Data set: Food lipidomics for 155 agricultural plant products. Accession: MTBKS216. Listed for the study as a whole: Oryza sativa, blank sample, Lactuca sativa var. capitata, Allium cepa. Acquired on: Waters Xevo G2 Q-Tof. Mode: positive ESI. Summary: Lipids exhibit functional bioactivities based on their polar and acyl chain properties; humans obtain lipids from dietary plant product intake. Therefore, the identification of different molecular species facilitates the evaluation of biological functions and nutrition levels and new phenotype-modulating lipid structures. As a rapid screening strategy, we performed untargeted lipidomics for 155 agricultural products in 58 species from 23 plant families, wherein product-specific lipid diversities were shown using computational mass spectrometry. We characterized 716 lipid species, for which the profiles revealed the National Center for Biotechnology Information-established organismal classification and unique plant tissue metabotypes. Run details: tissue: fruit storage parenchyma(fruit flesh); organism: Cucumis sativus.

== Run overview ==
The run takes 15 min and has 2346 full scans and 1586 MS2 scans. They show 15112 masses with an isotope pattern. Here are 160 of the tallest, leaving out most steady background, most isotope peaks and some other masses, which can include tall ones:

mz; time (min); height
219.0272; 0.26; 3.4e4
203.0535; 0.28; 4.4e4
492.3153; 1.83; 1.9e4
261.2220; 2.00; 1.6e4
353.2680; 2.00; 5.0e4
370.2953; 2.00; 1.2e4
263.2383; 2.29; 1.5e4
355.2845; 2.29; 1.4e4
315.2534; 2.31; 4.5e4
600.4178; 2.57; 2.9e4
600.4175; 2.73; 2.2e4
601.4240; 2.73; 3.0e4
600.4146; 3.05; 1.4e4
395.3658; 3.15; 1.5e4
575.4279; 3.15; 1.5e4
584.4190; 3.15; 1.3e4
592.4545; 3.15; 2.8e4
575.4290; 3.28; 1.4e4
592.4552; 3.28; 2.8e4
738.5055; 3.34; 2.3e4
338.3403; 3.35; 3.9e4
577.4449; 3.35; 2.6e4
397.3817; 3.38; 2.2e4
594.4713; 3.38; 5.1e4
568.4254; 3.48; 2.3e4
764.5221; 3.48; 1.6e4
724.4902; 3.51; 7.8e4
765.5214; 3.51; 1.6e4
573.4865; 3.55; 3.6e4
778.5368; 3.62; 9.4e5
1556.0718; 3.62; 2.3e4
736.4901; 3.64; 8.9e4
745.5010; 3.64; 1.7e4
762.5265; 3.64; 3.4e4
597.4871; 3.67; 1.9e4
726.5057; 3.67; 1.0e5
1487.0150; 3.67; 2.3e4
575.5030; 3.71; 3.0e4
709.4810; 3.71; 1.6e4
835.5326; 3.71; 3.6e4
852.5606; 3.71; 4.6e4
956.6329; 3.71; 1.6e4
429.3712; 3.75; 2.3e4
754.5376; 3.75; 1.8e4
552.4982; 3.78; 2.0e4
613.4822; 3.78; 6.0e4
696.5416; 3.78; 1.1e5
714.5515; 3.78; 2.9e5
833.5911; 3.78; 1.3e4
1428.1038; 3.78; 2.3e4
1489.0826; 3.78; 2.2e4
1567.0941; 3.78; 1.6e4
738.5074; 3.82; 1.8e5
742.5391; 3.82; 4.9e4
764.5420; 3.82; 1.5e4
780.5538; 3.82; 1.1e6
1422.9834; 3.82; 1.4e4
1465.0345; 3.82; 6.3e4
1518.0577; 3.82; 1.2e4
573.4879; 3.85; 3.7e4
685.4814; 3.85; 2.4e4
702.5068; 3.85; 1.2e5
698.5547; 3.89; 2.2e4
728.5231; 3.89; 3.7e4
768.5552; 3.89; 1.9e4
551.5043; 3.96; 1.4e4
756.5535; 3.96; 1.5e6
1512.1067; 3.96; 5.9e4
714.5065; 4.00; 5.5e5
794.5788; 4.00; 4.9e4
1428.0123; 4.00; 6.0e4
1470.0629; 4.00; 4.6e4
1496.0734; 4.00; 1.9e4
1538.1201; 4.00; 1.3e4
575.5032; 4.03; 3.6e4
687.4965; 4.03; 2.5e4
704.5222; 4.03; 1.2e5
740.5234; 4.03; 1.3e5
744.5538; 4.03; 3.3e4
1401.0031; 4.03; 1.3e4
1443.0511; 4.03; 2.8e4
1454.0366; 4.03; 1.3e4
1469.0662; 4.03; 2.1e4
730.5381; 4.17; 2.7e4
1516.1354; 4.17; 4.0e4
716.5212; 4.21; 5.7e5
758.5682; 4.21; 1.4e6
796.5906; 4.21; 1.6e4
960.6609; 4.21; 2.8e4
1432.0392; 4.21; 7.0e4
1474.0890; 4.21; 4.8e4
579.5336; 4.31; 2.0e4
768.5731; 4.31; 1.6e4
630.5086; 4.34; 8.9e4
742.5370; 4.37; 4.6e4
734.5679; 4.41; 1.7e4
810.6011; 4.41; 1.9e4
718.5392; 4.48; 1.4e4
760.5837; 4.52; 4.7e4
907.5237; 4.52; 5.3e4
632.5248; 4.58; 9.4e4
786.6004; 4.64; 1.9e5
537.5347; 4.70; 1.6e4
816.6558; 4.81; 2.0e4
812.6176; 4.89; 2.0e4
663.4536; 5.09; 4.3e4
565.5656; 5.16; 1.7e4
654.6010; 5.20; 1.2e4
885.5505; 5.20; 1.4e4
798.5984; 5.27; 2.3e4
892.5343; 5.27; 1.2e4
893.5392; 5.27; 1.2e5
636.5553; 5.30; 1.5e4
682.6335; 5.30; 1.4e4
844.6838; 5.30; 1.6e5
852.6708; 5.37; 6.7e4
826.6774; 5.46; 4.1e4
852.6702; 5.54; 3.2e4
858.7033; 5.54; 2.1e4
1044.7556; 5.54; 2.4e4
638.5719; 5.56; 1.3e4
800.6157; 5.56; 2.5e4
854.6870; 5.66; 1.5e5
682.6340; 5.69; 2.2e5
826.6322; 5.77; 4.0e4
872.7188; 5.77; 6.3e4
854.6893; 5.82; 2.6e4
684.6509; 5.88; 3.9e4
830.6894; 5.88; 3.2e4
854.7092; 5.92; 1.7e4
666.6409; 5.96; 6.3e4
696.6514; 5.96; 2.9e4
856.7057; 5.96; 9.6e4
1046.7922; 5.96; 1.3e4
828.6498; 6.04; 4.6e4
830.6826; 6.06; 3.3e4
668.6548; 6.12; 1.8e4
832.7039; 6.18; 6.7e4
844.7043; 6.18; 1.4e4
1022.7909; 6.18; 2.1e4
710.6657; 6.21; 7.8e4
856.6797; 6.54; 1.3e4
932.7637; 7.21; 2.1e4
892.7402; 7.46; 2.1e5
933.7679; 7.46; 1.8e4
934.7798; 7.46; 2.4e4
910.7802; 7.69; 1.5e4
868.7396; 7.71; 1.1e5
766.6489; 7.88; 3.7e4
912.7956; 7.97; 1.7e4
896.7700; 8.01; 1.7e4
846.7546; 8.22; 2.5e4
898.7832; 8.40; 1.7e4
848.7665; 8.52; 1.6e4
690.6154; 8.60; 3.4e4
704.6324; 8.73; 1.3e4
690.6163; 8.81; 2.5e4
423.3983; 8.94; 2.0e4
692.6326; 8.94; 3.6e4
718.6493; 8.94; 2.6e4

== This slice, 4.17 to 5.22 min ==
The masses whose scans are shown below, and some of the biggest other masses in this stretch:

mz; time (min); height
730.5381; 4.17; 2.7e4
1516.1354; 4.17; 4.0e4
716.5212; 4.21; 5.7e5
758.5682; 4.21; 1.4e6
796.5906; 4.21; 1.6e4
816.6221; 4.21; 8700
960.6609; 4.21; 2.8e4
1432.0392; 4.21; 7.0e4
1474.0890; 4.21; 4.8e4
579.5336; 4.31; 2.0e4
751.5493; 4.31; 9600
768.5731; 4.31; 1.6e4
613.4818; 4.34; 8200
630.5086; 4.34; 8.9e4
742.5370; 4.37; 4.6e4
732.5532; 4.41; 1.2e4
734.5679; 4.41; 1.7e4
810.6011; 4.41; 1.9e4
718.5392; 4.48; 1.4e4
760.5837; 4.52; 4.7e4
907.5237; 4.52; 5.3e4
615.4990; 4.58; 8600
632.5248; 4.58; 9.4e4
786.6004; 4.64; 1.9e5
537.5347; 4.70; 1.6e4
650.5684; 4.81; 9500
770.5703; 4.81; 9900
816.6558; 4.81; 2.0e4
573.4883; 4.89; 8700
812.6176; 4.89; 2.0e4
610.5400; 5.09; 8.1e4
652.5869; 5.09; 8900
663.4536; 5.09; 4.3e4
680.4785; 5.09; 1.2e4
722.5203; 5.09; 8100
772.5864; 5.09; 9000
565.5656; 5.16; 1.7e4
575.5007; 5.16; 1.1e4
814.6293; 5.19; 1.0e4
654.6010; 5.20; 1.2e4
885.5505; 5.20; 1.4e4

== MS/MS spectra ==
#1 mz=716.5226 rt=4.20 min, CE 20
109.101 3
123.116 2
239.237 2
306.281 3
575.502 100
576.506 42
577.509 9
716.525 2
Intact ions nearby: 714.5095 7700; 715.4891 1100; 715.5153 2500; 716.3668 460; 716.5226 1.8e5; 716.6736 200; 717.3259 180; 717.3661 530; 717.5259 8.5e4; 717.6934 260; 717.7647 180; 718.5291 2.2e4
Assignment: Level 3: PE 34:2 | C39H74NO8P | [M+H]+.
Fragment ions:
  716.525 C39H75NO8P+ (precursor)
  575.502 C37H67O4+

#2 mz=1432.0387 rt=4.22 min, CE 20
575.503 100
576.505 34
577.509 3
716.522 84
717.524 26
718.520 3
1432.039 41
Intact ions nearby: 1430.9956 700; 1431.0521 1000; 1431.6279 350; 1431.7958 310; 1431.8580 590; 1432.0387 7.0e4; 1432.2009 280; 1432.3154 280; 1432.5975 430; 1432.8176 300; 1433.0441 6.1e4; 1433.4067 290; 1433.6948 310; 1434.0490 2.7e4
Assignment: Appears at about the same time as scan 1, and the two masses fit one molecule, C39H74NO8P, as [M+H]+ there and [2M+H]+ here. The ion is then C78H149N2O16P2+.

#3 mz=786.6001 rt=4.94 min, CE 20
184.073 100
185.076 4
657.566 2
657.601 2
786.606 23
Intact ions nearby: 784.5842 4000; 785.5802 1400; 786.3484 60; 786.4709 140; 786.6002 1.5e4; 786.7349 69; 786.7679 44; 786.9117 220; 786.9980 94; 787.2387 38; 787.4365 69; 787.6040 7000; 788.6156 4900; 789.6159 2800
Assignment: PC 36:2, C44H84NO8P, [M+H]+; phosphatidylcholine by its class-specific fragments.
Fragment ions:
  786.606 C44H85NO8P+ (precursor)
  184.073 C5H15NO4P+

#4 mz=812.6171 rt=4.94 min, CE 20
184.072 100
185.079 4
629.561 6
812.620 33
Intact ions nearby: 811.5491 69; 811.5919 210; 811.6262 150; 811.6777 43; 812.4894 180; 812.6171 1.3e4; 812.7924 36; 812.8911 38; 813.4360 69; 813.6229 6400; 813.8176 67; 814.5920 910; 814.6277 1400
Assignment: [M+H]+ of PC 38:3, C46H86NO8P (rule-based lipid annotation).
Fragment ions:
  812.620 C46H87NO8P+ (precursor)
  184.072 C5H15NO4P+

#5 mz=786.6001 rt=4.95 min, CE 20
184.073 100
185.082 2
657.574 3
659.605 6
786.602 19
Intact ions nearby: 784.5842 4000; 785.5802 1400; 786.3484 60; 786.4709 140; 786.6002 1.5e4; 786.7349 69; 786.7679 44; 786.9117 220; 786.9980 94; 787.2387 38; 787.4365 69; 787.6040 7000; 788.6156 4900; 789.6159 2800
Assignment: Fragments are those of a phosphatidylcholine. Mass fits PC 36:2, C44H84NO8P, as [M+H]+.
Fragment ions:
  786.602 C44H85NO8P+ (precursor)
  184.073 C5H15NO4P+

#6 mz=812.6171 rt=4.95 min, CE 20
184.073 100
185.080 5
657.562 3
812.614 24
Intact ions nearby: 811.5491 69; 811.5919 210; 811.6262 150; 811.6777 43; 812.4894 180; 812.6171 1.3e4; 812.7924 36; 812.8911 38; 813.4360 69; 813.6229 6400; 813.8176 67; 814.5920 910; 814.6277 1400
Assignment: Likely formula C46H86NO8P ([M+H]+, ion C46H87NO8P+). (p = 0.99). Likely class: Glycerophospholipids.
Fragment ions:
  812.614 C46H87NO8P+ (precursor)
  185.080 C9H13O4+
  184.073 C5H15NO4P+

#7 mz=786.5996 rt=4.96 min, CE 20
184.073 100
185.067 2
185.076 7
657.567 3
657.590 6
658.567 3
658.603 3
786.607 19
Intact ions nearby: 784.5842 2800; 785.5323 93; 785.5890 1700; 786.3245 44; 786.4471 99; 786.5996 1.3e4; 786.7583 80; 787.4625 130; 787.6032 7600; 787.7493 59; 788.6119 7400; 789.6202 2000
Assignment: PC 36:2, C44H84NO8P, [M+H]+; phosphatidylcholine by its class-specific fragments. Only the total of carbons and double bonds is known.
Fragment ions:
  786.607 C44H85NO8P+ (precursor)
  184.073 C5H15NO4P+

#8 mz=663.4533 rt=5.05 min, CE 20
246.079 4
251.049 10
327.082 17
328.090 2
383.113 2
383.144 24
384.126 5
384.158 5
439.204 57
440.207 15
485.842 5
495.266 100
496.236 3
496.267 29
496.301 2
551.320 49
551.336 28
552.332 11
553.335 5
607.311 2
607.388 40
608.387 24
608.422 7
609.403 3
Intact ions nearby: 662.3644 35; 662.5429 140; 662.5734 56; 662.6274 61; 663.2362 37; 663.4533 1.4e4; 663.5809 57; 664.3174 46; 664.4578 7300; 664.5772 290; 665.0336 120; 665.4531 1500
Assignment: [M+H]+ of C42H63O4P, probably Tris(2,4-di-tert-butylphenyl)phosphate, CC(C)(C)c1ccc(OP(=O)(Oc2ccc(C(C)(C)C)cc2C(C)(C)C)Oc2ccc(C(C)(C)C)cc2C(C)(C)C)c(C(C)(C)C)c1. (p = 0.82). Likely class: Organic phosphoric acids and derivatives.
Fragment ions:
  607.388 C38H56O4P+ loss of C4H8
  495.266 C30H40O4P+
  439.204 C26H32O4P+
  383.144 C22H24O4P+
Ranked candidates for C42H63O4P [M+H]+:
  Tris(2,4-di-tert-butylphenyl)phosphate, CC(C)(C)c1ccc(OP(=O)(Oc2ccc(C(C)(C)C)cc2C(C)(C)C)Oc2ccc(C(C)(C)C)cc2C(C)(C)C)c(C(C)(C)C)c1: 82%
  not listed: 18%

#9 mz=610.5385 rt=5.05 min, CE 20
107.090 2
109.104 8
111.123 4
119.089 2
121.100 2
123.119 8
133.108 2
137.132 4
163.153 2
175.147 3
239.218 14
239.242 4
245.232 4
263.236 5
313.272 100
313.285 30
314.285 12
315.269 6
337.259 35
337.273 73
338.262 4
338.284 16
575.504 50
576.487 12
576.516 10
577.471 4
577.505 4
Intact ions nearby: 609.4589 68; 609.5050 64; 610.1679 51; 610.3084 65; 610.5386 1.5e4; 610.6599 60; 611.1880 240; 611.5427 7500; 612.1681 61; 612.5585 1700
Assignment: Ion formula C37H72NO5+; adduct and structure open. (p = 0.94). Likely class: Glycerolipids. A better scan would help confirm this.
Fragment ions:
  575.504 C37H67O4+ loss of H2O + NH3
  337.273 C21H37O3+
  315.269 C22H35O+
  314.285 C22H36N+
  313.272 C19H37O3+
  263.236 C18H31O+

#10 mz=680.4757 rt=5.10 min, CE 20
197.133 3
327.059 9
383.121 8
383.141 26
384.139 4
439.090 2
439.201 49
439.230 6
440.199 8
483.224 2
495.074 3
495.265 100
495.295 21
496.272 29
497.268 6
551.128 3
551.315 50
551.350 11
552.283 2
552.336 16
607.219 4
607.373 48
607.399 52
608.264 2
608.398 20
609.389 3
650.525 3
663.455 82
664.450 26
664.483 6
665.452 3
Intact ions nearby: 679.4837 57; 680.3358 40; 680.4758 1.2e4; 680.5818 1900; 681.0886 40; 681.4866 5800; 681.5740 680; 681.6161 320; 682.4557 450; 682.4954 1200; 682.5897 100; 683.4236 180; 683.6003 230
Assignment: Appears at about the same time as scan 8, and together they fit one molecule, C42H63O4P, as [M+H]+ there and [M+NH4]+ here. So this ion is probably C42H67NO4P+.
Fragment ions:
  664.450 C41H63NO4P+ loss of CH4
  663.455 C42H64O4P+ loss of NH3
  495.265 C30H40O4P+
  440.199 C25H31NO4P+
  439.201 C26H32O4P+
  383.141 C22H24O4P+

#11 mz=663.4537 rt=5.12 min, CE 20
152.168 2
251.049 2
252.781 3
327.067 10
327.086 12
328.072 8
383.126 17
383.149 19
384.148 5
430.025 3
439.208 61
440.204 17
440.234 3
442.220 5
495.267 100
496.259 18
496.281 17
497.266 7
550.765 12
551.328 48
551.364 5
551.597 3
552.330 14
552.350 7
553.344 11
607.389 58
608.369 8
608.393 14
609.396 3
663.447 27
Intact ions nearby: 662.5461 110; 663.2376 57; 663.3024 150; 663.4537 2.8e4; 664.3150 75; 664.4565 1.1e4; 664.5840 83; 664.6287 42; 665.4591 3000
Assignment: [M+H]+ of C42H63O4P, probably Tris(2,4-di-tert-butylphenyl)phosphate, CC(C)(C)c1ccc(OP(=O)(Oc2ccc(C(C)(C)C)cc2C(C)(C)C)Oc2ccc(C(C)(C)C)cc2C(C)(C)C)c(C(C)(C)C)c1. (p = 0.80). Likely class: Organic phosphoric acids and derivatives.
Fragment ions:
  663.447 C42H64O4P+ (precursor)
  607.389 C38H56O4P+ loss of C4H8
  553.344 C34H50O4P+
  551.364 C35H52O3P+
  551.328 C34H48O4P+
  495.267 C30H40O4P+
  439.208 C26H32O4P+
Ranked candidates for C42H63O4P [M+H]+:
  Tris(2,4-di-tert-butylphenyl)phosphate, CC(C)(C)c1ccc(OP(=O)(Oc2ccc(C(C)(C)C)cc2C(C)(C)C)Oc2ccc(C(C)(C)C)cc2C(C)(C)C)c(C(C)(C)C)c1: 80%
  not listed: 20%

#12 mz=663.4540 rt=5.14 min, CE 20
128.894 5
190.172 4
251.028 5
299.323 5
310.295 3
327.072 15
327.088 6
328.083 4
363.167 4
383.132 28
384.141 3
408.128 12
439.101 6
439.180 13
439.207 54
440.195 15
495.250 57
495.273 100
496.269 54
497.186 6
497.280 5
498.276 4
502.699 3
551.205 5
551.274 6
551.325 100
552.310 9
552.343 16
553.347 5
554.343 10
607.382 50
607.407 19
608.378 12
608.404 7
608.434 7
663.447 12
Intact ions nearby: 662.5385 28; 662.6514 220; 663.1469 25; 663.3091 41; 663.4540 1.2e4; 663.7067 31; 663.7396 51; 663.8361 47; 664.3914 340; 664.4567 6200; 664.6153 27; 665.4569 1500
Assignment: Ion formula C42H64O4P+; adduct and structure open. Much of the strong signal is not assigned to this ion.

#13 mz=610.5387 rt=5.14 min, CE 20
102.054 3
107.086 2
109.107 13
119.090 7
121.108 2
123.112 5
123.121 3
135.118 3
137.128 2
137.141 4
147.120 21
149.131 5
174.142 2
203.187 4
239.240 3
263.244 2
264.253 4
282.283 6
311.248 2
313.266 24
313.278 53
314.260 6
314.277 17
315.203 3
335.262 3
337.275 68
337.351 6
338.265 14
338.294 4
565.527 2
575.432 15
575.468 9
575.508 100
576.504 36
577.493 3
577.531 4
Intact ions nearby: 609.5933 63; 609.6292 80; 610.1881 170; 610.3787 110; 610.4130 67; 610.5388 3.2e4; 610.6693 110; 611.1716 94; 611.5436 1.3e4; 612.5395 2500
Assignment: Ion formula C37H72NO5+; adduct and structure open. (p = 0.98). Likely class: Glycerolipids. A better scan would help confirm this.
Fragment ions:
  576.504 C36H66NO4+
  575.508 C37H67O4+ loss of H2O + NH3
  337.275 C21H37O3+
  149.131 C11H17+

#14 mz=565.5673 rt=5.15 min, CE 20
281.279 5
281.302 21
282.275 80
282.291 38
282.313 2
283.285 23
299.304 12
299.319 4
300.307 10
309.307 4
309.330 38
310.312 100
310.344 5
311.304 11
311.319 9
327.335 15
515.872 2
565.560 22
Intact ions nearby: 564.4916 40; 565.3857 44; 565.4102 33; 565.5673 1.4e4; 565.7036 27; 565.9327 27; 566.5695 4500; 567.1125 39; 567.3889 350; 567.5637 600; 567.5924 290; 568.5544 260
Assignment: [M+H]+ of C36H72N2O2; probably N-[2-(hexadecanoylamino)ethyl]octadecanamide, CCCCCCCCCCCCCCCCCC(=O)NCCNC(=O)CCCCCCCCCCCCCCC or a near isomer. (p = 0.70).
Fragment ions:
  327.335 C20H43N2O+
  311.304 C19H39N2O+
  310.344 C21H44N+
  310.312 C20H40NO+
  309.330 C20H41N2+
  299.304 C18H39N2O+

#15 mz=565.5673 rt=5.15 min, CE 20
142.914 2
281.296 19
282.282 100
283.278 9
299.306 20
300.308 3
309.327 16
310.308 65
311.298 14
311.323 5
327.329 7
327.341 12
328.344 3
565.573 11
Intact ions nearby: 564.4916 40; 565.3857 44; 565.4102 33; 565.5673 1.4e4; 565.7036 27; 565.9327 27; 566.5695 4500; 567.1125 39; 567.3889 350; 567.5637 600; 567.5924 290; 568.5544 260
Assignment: [M+H]+ of C36H72N2O2; probably N-[2-(hexadecanoylamino)ethyl]octadecanamide, CCCCCCCCCCCCCCCCCC(=O)NCCNC(=O)CCCCCCCCCCCCCCC or a near isomer. (p = 0.72). Likely class: Fatty Acyls.
Fragment ions:
  565.573 C36H73N2O2+ (precursor)
  327.329 C21H43O2+
  310.308 C20H40NO+
  309.327 C20H41N2+
  299.306 C18H39N2O+
  282.282 C18H36NO+
  281.296 C18H37N2+

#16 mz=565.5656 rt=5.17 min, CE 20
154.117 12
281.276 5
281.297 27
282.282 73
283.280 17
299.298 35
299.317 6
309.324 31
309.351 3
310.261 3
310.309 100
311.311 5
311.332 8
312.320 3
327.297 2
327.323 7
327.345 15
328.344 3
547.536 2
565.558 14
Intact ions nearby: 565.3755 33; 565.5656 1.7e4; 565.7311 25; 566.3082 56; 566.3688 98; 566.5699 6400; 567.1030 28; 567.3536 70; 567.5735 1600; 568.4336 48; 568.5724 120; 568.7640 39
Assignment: [M+H]+ of C36H72N2O2; probably N-[2-(hexadecanoylamino)ethyl]octadecanamide, CCCCCCCCCCCCCCCCCC(=O)NCCNC(=O)CCCCCCCCCCCCCCC or a near isomer. (p = 0.71).
Fragment ions:
  327.323 C21H43O2+
  311.332 C21H43O+
  310.309 C20H40NO+
  309.324 C20H41N2+
  282.282 C18H36NO+
  281.297 C18H37N2+

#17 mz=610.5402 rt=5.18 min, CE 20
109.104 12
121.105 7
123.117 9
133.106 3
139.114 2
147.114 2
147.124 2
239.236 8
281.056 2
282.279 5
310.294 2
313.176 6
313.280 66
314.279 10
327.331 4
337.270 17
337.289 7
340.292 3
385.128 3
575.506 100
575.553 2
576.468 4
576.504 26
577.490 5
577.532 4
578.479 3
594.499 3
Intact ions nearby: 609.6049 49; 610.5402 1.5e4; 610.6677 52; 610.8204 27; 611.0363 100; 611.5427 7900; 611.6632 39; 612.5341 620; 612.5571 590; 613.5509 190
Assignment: Ion formula C37H72NO5+; adduct and structure open. (p = 0.98). Likely class: Glycerolipids. A better scan would help confirm this.
Fragment ions:
  576.504 C36H66NO4+
  575.506 C37H67O4+ loss of H2O + NH3
  337.270 C21H37O3+
  282.279 C18H36NO+
  239.236 C16H31O+
  123.117 C9H15+

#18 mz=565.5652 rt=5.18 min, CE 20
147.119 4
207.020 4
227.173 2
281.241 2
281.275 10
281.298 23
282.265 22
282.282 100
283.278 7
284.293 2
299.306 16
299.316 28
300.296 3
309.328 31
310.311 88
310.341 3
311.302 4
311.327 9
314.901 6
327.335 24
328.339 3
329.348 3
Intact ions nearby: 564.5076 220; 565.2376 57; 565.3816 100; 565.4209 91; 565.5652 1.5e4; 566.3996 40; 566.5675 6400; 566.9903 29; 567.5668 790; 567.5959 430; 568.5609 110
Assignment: [M+H]+ of C36H72N2O2; probably N-[2-(hexadecanoylamino)ethyl]octadecanamide, CCCCCCCCCCCCCCCCCC(=O)NCCNC(=O)CCCCCCCCCCCCCCC or a near isomer. (p = 0.71).
Fragment ions:
  327.335 C20H43N2O+
  310.311 C20H40NO+
  309.328 C20H41N2+
  299.306 C18H39N2O+
  282.282 C18H36NO+
  281.298 C18H37N2+

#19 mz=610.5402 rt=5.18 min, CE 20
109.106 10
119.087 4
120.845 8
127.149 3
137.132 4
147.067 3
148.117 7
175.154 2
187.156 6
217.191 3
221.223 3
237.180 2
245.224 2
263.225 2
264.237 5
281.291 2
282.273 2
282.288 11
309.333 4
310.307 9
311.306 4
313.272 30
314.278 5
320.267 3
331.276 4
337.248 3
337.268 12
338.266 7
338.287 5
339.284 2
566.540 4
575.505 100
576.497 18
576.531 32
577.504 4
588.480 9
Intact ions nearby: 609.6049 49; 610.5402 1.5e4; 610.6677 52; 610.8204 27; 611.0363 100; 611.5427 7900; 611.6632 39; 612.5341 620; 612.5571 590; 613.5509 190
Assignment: Best ion formula, uncertain: C37H72NO5+.
Fragment ions:
  576.497 C36H66NO4+
  575.505 C37H67O4+ loss of H2O + NH3
  338.266 C20H36NO3+
  313.272 C19H37O3+
  310.307 C20H40NO+
  137.132 C10H17+
  119.087 C9H11+

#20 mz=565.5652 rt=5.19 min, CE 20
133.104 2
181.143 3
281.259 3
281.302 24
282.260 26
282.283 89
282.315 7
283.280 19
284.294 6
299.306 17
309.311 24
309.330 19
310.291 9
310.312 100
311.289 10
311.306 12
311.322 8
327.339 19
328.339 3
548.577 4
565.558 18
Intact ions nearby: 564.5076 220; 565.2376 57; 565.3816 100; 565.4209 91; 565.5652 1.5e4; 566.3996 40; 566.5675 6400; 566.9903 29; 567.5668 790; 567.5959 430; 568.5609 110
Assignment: Ion formula C36H73N2O2+; adduct and structure open. A better scan would help confirm this. Much of the strong signal is not assigned to this ion.

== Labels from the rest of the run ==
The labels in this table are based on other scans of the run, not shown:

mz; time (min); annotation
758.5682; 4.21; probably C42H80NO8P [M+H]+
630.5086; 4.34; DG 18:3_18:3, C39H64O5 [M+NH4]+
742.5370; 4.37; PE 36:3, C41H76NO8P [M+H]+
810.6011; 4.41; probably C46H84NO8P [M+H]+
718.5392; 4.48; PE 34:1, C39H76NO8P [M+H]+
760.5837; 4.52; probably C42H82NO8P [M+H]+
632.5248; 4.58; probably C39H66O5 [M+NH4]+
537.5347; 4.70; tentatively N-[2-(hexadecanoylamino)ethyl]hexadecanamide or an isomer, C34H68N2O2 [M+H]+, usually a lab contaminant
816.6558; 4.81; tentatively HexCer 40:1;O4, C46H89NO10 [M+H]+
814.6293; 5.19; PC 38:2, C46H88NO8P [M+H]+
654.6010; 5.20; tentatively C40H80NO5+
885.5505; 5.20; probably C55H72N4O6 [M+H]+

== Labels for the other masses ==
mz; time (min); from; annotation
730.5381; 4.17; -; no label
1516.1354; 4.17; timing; probably [2M+H]+ of the molecule that gives 758.5682 (C42H80NO8P)
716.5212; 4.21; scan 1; PE 34:2, C39H74NO8P [M+H]+
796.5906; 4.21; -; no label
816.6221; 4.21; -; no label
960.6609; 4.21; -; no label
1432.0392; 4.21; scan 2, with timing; probably [2M+H]+ of the molecule that gives 716.5212 (PE 34:2)
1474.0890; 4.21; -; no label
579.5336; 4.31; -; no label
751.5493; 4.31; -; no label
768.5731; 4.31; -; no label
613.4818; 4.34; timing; probably [M+H]+ of the molecule that gives 630.5086 (DG 18:3_18:3)
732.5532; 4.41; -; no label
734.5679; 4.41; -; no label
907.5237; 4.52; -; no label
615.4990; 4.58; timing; probably [M+H]+ of the molecule that gives 632.5248 (C39H66O5)
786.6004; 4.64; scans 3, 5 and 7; PC 36:2, C44H84NO8P [M+H]+
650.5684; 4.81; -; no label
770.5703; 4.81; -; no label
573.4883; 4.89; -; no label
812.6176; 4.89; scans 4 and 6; PC 38:3, C46H86NO8P [M+H]+
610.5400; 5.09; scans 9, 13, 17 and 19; probably C37H72NO5+
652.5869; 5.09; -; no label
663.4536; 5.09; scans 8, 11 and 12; likely Tris(2,4-di-tert-butylphenyl)phosphate, C42H63O4P [M+H]+, usually a lab contaminant
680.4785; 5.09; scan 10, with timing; probably [M+NH4]+ of the molecule that gives 663.4536 (likely Tris(2,4-di-tert-butylphenyl)phosphate), usually a lab contaminant
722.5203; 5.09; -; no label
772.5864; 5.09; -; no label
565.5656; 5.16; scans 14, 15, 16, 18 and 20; likely N-[2-(hexadecanoylamino)ethyl]octadecanamide or an isomer, C36H72N2O2 [M+H]+, usually a lab contaminant
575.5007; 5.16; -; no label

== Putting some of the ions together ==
- At 4.21 min, 2 masses probably come from one molecule, PE 34:2 (C39H74NO8P): 716.5212 [M+H]+ and 1432.0392 [2M+H]+.
- At 4.21 min, 2 masses probably come from one molecule, C42H80NO8P: 758.5682 [M+H]+ and 1516.1354 [2M+H]+.
- At 4.34 min, 2 masses probably come from one molecule, DG 18:3_18:3 (C39H64O5): 630.5086 [M+NH4]+ and 613.4818 [M+H]+.
- At 4.58 min, 2 masses probably come from one molecule, C39H66O5: 632.5248 [M+NH4]+ and 615.4990 [M+H]+.
- At 5.09 min, 2 masses probably come from one molecule, likely Tris(2,4-di-tert-butylphenyl)phosphate (C42H63O4P), usually a lab contaminant: 663.4536 [M+H]+ and 680.4785 [M+NH4]+.